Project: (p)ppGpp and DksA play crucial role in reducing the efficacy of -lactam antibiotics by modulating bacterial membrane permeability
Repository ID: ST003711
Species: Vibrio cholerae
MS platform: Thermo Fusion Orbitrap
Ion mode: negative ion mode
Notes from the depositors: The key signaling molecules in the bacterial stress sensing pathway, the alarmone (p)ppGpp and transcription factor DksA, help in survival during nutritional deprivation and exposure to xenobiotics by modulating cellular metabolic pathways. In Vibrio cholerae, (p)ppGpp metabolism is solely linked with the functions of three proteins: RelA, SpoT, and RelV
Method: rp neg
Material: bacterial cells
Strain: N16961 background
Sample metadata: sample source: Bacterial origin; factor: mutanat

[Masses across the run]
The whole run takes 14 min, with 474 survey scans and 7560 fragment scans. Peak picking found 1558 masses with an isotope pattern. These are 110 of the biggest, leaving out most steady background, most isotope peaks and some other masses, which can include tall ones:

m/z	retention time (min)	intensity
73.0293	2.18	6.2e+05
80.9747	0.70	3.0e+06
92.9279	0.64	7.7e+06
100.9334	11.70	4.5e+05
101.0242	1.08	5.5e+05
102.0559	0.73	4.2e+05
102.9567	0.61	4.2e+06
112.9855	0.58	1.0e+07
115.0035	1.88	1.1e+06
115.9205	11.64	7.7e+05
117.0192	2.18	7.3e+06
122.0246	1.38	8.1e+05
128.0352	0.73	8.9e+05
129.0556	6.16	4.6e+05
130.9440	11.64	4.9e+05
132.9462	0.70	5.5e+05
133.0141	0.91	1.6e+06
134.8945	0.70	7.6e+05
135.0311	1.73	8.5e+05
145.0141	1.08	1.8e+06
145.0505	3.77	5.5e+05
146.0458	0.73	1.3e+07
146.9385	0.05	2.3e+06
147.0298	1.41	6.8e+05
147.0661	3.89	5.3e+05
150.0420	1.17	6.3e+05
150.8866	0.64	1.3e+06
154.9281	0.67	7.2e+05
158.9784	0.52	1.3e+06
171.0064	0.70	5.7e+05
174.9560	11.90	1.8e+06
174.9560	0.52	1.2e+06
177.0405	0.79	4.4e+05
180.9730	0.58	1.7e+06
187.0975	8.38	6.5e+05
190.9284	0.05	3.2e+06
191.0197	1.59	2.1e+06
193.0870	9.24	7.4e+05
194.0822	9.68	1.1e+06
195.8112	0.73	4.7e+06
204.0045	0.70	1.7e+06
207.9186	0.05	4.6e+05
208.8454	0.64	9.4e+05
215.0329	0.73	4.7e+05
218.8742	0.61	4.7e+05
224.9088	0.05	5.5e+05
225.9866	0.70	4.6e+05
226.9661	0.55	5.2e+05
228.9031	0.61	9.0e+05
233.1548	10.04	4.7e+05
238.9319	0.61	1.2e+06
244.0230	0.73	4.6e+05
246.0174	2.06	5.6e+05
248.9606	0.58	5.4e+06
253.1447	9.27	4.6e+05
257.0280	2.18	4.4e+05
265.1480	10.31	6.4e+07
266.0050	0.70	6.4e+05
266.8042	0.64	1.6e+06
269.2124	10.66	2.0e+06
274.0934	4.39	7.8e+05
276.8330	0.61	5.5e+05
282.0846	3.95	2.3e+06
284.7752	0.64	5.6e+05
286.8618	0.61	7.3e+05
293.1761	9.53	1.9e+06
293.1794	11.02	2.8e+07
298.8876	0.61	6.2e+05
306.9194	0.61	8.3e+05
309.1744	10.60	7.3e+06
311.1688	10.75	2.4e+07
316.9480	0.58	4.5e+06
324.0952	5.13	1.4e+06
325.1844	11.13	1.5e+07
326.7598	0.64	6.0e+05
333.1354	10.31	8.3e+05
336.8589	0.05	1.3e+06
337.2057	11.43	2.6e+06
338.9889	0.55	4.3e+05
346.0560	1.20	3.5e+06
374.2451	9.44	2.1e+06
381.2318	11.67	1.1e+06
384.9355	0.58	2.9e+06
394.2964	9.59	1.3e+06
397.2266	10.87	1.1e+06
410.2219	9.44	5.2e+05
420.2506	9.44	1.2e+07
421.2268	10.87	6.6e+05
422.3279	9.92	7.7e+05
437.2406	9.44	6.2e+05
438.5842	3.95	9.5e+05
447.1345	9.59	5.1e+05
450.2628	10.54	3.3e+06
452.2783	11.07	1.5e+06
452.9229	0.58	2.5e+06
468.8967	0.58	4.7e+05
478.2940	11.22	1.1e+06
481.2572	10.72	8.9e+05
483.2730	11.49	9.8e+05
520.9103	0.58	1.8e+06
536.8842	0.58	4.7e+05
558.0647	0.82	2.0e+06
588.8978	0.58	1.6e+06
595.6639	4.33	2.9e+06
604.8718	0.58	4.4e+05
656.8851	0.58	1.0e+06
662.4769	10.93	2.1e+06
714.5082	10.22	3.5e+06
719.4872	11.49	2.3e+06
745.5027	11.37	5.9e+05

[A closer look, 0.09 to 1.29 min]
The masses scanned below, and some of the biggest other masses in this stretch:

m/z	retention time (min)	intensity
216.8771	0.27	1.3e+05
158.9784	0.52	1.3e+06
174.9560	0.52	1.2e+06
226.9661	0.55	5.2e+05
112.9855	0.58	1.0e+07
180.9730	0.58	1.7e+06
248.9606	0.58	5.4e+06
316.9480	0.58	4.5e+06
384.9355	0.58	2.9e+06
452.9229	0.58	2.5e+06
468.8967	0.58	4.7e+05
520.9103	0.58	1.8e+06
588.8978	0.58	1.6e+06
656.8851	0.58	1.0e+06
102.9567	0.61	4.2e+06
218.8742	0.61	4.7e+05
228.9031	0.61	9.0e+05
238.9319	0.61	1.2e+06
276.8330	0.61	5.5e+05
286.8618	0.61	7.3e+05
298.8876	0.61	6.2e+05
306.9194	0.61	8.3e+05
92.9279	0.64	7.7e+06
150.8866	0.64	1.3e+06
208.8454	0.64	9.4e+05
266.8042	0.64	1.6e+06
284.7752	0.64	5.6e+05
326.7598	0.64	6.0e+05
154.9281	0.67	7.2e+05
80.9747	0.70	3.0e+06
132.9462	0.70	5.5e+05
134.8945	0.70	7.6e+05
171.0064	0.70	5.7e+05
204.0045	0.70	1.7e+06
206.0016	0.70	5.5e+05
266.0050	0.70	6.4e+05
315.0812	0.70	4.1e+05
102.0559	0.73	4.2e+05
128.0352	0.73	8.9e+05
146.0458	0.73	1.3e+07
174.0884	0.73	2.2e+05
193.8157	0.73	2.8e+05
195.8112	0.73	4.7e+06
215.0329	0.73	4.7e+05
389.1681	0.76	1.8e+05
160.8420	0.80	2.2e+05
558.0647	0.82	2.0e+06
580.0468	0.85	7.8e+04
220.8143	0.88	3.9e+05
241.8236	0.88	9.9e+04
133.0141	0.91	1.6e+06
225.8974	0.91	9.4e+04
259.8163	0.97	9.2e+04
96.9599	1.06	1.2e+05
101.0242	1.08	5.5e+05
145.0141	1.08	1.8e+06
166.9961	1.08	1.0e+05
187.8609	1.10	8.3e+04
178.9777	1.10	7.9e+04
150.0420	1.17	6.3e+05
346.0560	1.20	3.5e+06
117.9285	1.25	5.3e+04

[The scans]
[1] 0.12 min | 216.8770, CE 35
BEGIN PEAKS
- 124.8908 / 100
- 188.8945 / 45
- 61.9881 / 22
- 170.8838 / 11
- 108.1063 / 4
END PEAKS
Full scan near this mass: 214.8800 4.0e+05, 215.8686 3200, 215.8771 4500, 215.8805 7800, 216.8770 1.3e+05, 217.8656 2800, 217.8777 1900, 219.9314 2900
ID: Likely inorganic or metal-containing ion.

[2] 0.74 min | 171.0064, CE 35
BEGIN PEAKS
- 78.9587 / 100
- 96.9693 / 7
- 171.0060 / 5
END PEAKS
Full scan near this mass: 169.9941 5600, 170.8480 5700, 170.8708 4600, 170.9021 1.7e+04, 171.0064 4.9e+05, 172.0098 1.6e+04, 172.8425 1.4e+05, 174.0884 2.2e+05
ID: [M-H]- of C3H9O6P; best candidate, uncertain: Glycerol 3-phosphate, O=P(O)(O)OCC(O)CO.
Annotated peaks:
  78.9587 = O3P- (C3H8O3 lost)
  96.9693 = H2O4P- (C3H6O2 lost)
  171.0060 = C3H8O6P- (precursor)
Ranked candidates for C3H9O6P [M-H]-:
  Glycerol 3-phosphate, O=P(O)(O)OCC(O)CO 0.53
  Glycerol 2-phosphate, O=P(O)(O)OC(CO)CO 0.23
  not listed 0.24

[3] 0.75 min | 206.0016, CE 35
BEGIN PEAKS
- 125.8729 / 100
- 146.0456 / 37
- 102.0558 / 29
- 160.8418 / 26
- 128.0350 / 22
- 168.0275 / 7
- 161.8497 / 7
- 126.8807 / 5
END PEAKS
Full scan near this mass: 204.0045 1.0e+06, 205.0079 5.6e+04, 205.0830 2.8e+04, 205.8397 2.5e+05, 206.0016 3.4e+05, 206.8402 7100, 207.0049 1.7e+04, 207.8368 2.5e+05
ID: No formula scored well. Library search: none.

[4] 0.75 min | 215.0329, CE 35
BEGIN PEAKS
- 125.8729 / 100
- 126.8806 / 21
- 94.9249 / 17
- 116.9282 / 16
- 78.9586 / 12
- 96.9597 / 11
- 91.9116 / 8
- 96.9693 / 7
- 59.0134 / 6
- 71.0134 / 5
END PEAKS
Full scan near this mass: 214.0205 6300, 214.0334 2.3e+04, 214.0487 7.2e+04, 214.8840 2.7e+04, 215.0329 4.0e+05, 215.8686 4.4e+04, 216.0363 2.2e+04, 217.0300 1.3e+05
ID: Likely inorganic or metal-containing ion.

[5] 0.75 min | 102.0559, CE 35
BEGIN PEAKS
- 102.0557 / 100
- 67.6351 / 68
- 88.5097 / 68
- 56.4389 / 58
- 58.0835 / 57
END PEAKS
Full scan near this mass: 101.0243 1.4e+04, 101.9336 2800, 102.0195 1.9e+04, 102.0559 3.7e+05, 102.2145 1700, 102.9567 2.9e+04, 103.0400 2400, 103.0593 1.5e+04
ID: Composition C4H8NO2-; not identified further. Possibly formed in the source. Some main peaks are unassigned, so the spectrum may be mixed.

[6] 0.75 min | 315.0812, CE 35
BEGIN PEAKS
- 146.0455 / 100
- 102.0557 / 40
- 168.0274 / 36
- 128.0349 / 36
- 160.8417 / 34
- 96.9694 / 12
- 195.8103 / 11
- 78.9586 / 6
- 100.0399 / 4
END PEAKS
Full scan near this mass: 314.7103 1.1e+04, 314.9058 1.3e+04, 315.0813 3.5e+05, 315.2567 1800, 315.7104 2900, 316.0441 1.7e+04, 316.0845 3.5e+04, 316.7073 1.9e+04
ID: No formula scored well. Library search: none.

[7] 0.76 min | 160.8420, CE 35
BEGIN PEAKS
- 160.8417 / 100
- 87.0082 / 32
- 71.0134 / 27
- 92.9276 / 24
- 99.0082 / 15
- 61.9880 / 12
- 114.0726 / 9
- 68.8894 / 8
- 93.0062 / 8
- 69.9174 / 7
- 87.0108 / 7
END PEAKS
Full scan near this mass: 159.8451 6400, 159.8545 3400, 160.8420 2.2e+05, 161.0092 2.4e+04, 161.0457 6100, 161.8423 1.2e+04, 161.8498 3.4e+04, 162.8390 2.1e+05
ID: No formula scored well. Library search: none.

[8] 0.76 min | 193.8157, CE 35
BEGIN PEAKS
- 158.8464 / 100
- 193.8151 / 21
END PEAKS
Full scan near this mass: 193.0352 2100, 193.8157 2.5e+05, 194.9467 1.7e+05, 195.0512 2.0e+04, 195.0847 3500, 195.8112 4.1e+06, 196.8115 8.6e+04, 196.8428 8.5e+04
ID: Likely inorganic or metal-containing ion. A better scan would help confirm this.

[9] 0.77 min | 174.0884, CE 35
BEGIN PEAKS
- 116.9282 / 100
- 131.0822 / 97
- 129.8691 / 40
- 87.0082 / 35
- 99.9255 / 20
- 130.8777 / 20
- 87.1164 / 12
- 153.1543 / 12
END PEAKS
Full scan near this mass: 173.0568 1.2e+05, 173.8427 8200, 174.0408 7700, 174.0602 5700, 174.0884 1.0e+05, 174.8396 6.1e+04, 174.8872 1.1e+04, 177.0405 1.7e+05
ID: Losses from the precursor: HNCO to 131.0822. No formula scored well. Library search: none.

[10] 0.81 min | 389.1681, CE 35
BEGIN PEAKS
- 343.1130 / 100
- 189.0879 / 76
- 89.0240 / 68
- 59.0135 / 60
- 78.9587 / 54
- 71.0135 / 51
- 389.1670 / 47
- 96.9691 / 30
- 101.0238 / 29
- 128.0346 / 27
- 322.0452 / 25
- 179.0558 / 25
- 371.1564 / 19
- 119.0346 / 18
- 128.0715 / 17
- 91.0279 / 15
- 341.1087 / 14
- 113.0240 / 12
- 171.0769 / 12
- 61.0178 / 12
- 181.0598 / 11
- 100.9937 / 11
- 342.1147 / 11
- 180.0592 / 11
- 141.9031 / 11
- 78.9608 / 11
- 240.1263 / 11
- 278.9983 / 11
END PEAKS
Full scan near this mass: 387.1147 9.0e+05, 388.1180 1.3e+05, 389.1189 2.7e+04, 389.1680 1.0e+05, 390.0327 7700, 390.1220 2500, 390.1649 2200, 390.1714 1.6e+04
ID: C15H25N4O8-; most likely C15H26N4O8 as [M-H]-. No structure assigned.
Annotated peaks:
  59.0135 = C2H3O2-
  71.0135 = C3H3O2-
  89.0240 = C3H5O3-
  101.0238 = C4H5O3-
  113.0240 = C5H5O3-
  119.0346 = C4H7O4-
  128.0346 = C5H6NO3-
  128.0715 = C6H10NO2-
  171.0769 = C7H11N2O3-
  179.0558 = C6H11O6-
  189.0879 = C7H13N2O4-
  341.1087 = C13H17N4O7-
  371.1564 = C15H23N4O7- (H2O lost)
  389.1670 = C15H25N4O8- (precursor)
Ranked candidates for C15H26N4O8 [M-H]-:
  alanyl-gamma-glutamyl-meso-diaminopimelic acid, CC(N)C(=O)NC(CCC(=O)NC(CCCC(N)C(=O)O)C(=O)O)C(=O)O 0.45
  CC(N)C(=O)NC(CCC(=O)O)C(=O)NC(CCCC(N)C(=O)O)C(=O)O 0.22
  not listed 0.33

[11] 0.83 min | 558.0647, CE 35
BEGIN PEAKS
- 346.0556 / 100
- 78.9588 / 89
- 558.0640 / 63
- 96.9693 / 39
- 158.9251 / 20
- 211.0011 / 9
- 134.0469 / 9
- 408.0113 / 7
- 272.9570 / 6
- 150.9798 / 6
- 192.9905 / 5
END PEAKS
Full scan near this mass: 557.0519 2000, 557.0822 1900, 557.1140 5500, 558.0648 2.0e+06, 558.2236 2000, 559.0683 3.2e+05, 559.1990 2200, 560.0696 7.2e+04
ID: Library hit: Adenosine 5'-diphosphoribose; C15H23N5O14P2; [M-H]-; Nc1ncnc2c1ncn2C1OC(COP(=O)(O)OP(=O)(O)OCC2OC(O)C(O)C2O)C(O)C1O. Alternative with the same formula: Nc1ncnc2c1ncn2C1OC(COP(=O)(O)OP(=O)(O)OCC(O)C(O)C(O)C=O)C(O)C1O.
Annotated peaks:
  78.9588 = O3P-
  96.9693 = H2O4P-
  134.0469 = C5H4N5-
  150.9798 = C3H4O5P-
  192.9905 = C5H6O6P-
  211.0011 = C5H8O7P-
  272.9570 = C5H7O9P2-
  346.0556 = C10H13N5O7P-
  408.0113 = C10H12N5O9P2-
  558.0640 = C15H22N5O14P2- (precursor)

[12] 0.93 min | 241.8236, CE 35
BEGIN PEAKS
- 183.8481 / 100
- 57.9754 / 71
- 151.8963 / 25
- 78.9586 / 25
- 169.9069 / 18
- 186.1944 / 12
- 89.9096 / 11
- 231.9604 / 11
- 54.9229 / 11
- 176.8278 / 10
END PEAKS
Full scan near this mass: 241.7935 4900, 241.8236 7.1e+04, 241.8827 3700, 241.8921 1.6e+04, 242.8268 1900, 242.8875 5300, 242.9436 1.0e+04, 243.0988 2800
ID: Likely inorganic or metal-containing ion.

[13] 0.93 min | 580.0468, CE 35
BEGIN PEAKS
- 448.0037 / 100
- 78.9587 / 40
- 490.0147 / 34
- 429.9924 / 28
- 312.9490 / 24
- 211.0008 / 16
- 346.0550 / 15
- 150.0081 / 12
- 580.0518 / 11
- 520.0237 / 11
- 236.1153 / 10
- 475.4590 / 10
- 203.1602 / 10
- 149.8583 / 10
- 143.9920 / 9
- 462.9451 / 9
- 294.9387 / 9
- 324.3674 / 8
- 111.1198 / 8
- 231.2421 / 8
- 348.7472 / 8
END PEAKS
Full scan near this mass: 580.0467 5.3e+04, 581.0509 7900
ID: Comes out with scan 11, and the two masses fit one molecule, C15H23N5O14P2, as [M-H]- there and [M+Na-2H]- here. [M+Na-2H]- of C15H23N5O14P2; a weak lead is Adenosine 5'-diphosphoribose, Nc1ncnc2c1ncn2C1OC(COP(=O)(O)OP(=O)(O)OCC2OC(O)C(O)C2O)C(O)C1O or something close to it. This ion alone may not settle the call.
Annotated peaks:
  78.9587 = O3P-
  143.9920 = C2H3NNaO5-
  236.1153 = C10H14N5O2-
  294.9387 = C5H6NaO9P2-
  448.0037 = C10H13N5NaO10P2-
  520.0237 = C13H17N5NaO12P2- (C2H4O2 lost)
  580.0518 = C15H21N5NaO14P2- (precursor)

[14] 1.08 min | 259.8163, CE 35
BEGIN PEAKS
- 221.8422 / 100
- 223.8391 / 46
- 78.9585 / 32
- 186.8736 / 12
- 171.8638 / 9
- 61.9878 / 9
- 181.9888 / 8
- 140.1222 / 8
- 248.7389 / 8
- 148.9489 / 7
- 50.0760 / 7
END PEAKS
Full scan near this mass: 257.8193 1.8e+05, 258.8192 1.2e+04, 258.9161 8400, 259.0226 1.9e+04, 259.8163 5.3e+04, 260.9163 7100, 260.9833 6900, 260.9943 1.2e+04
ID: Likely inorganic or metal-containing ion.

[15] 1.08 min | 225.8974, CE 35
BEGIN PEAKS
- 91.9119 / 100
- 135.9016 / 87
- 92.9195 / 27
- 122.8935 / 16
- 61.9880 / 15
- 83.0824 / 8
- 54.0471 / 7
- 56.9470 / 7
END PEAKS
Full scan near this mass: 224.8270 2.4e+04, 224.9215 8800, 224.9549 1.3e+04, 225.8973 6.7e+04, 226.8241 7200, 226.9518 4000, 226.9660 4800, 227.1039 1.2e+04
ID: Likely inorganic or metal-containing ion.

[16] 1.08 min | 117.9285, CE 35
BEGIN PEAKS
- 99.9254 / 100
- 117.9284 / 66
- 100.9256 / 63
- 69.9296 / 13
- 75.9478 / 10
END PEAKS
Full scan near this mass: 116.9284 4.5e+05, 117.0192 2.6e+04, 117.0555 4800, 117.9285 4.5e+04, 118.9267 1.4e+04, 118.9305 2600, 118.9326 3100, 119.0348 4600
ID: Likely inorganic or metal-containing ion.

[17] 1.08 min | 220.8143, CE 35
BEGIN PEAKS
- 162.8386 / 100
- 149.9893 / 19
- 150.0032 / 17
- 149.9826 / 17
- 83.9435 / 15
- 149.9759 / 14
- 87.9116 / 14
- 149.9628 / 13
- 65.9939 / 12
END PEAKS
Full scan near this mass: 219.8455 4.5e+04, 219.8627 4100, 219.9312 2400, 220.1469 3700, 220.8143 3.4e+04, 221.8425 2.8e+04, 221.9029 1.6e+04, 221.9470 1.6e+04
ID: Likely inorganic or metal-containing ion.

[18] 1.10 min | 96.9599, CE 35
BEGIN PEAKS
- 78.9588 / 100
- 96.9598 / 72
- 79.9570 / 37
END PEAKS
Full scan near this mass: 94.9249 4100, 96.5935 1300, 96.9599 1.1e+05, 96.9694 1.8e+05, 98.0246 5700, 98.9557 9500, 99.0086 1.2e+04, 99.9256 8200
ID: Likely inorganic or metal-containing ion. The spectrum may be mixed.

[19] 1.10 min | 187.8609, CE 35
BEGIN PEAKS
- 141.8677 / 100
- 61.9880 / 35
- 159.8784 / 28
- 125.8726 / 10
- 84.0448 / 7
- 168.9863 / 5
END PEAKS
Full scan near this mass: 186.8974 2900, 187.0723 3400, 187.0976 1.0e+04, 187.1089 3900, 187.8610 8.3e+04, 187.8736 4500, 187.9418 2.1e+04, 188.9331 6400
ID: Likely inorganic or metal-containing ion.

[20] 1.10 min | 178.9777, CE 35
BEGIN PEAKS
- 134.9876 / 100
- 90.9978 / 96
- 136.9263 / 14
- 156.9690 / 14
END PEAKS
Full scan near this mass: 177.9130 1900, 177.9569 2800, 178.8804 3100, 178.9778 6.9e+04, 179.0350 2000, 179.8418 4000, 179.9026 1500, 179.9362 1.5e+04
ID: Likely inorganic or metal-containing ion.

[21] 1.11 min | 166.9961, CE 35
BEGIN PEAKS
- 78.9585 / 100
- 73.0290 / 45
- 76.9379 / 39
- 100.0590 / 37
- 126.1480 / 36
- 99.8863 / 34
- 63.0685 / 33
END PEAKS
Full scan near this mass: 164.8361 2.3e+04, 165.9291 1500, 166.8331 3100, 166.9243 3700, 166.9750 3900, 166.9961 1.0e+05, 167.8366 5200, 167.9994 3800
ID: Composition C5H4NaO5-; not identified further. This ion alone may not settle the call. Some main peaks are unassigned, so the spectrum may be mixed.

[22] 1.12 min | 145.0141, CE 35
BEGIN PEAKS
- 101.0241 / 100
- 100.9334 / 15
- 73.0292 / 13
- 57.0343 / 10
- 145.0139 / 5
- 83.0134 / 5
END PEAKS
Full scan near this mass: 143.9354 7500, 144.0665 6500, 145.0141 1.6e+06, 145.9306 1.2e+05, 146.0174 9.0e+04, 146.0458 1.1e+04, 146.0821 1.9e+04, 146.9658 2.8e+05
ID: [M-H]-, C5H6O5, O=C(O)CCC(=O)C(=O)O, Alpha-ketoglutaric acid [level 2].
Annotated peaks:
  57.0343 = C3H5O- (C2O4 lost)
  73.0292 = C3H5O2- (C2O3 lost)
  101.0241 = C4H5O3- (CO2 lost)
  145.0139 = C5H5O5- (precursor)

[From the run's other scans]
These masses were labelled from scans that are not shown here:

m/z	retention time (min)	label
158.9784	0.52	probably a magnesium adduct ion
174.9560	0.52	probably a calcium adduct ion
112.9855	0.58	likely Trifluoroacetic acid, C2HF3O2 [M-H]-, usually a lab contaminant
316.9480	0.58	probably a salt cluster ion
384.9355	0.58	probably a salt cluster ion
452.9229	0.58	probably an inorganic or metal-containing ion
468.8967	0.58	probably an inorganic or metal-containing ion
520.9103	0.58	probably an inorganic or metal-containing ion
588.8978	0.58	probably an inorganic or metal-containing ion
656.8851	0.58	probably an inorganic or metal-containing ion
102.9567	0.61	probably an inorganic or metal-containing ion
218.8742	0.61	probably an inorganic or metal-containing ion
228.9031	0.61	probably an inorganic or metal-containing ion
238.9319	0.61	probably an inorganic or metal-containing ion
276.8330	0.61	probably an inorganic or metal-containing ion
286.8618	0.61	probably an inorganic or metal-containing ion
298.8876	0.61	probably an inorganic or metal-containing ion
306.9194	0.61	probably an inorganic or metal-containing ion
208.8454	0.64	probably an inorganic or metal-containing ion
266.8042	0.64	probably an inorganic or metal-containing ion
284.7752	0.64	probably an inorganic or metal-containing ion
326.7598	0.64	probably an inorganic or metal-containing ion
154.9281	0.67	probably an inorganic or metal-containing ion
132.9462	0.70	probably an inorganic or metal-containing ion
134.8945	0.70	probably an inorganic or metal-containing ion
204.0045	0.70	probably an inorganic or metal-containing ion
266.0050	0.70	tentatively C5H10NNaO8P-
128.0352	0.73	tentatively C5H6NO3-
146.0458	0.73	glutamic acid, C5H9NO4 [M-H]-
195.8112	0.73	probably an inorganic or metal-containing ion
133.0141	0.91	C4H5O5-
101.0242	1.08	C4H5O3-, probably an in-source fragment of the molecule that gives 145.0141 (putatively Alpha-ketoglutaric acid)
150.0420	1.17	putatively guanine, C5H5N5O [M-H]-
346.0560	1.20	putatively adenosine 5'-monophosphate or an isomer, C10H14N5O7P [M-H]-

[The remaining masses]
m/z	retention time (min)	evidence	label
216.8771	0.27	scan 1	probably an inorganic or metal-containing ion
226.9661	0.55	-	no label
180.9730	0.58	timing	probably [M-H+HCOONa]- of the molecule that gives 112.9855 (likely Trifluoroacetic acid), usually a lab contaminant
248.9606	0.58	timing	probably [2M+Na-2H]- of the molecule that gives 112.9855 (likely Trifluoroacetic acid), usually a lab contaminant
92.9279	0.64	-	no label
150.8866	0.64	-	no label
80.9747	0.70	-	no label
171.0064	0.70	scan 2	tentatively Glycerol 3-phosphate, C3H9O6P [M-H]-
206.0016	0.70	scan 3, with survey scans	probably an isotope peak of 204.0045
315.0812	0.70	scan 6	no label
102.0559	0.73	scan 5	probably C4H8NO2- (the spectrum may be mixed)
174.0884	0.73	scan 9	no label
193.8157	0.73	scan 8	probably an inorganic or metal-containing ion
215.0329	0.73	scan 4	probably an inorganic or metal-containing ion
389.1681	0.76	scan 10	probably C15H26N4O8 [M-H]-
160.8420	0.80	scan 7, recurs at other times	no label (perhaps background, or a peak's tail)
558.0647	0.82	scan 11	putatively Adenosine 5'-diphosphoribose or an isomer, C15H23N5O14P2 [M-H]-
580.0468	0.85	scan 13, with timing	probably [M+Na-2H]- of the molecule that gives 558.0647 (putatively Adenosine 5'-diphosphoribose or an isomer)
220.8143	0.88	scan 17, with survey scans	probably an isotope peak of 218.8172
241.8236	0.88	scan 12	probably an inorganic or metal-containing ion
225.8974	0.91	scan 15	probably an inorganic or metal-containing ion
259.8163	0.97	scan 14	probably an inorganic or metal-containing ion
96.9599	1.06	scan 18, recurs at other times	probably an inorganic or metal-containing ion (perhaps background, or a peak's tail)
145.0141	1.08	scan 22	putatively Alpha-ketoglutaric acid, C5H6O5 [M-H]-
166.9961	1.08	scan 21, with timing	probably [M+Na-2H]- of the molecule that gives 145.0141 (putatively Alpha-ketoglutaric acid)
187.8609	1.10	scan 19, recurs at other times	probably an inorganic or metal-containing ion (perhaps background, or a peak's tail)
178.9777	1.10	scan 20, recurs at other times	probably an inorganic or metal-containing ion (perhaps background, or a peak's tail)
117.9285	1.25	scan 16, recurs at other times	probably an inorganic or metal-containing ion (perhaps background, or a peak's tail)

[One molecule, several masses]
- At 0.58 min, 3 masses probably come from one molecule, likely Trifluoroacetic acid (C2HF3O2), usually a lab contaminant: 112.9855 [M-H]-, 180.9730 [M-H+HCOONa]- and 248.9606 [2M+Na-2H]-.
- At 0.82 min, 2 masses probably come from one molecule, putatively Adenosine 5'-diphosphoribose or an isomer (C15H23N5O14P2): 558.0647 [M-H]- and 580.0468 [M+Na-2H]-.
- At 1.08 min, 3 masses probably come from one molecule, putatively Alpha-ketoglutaric acid (C5H6O5): 145.0141 [M-H]-, 166.9961 [M+Na-2H]- and 101.0242 fragment.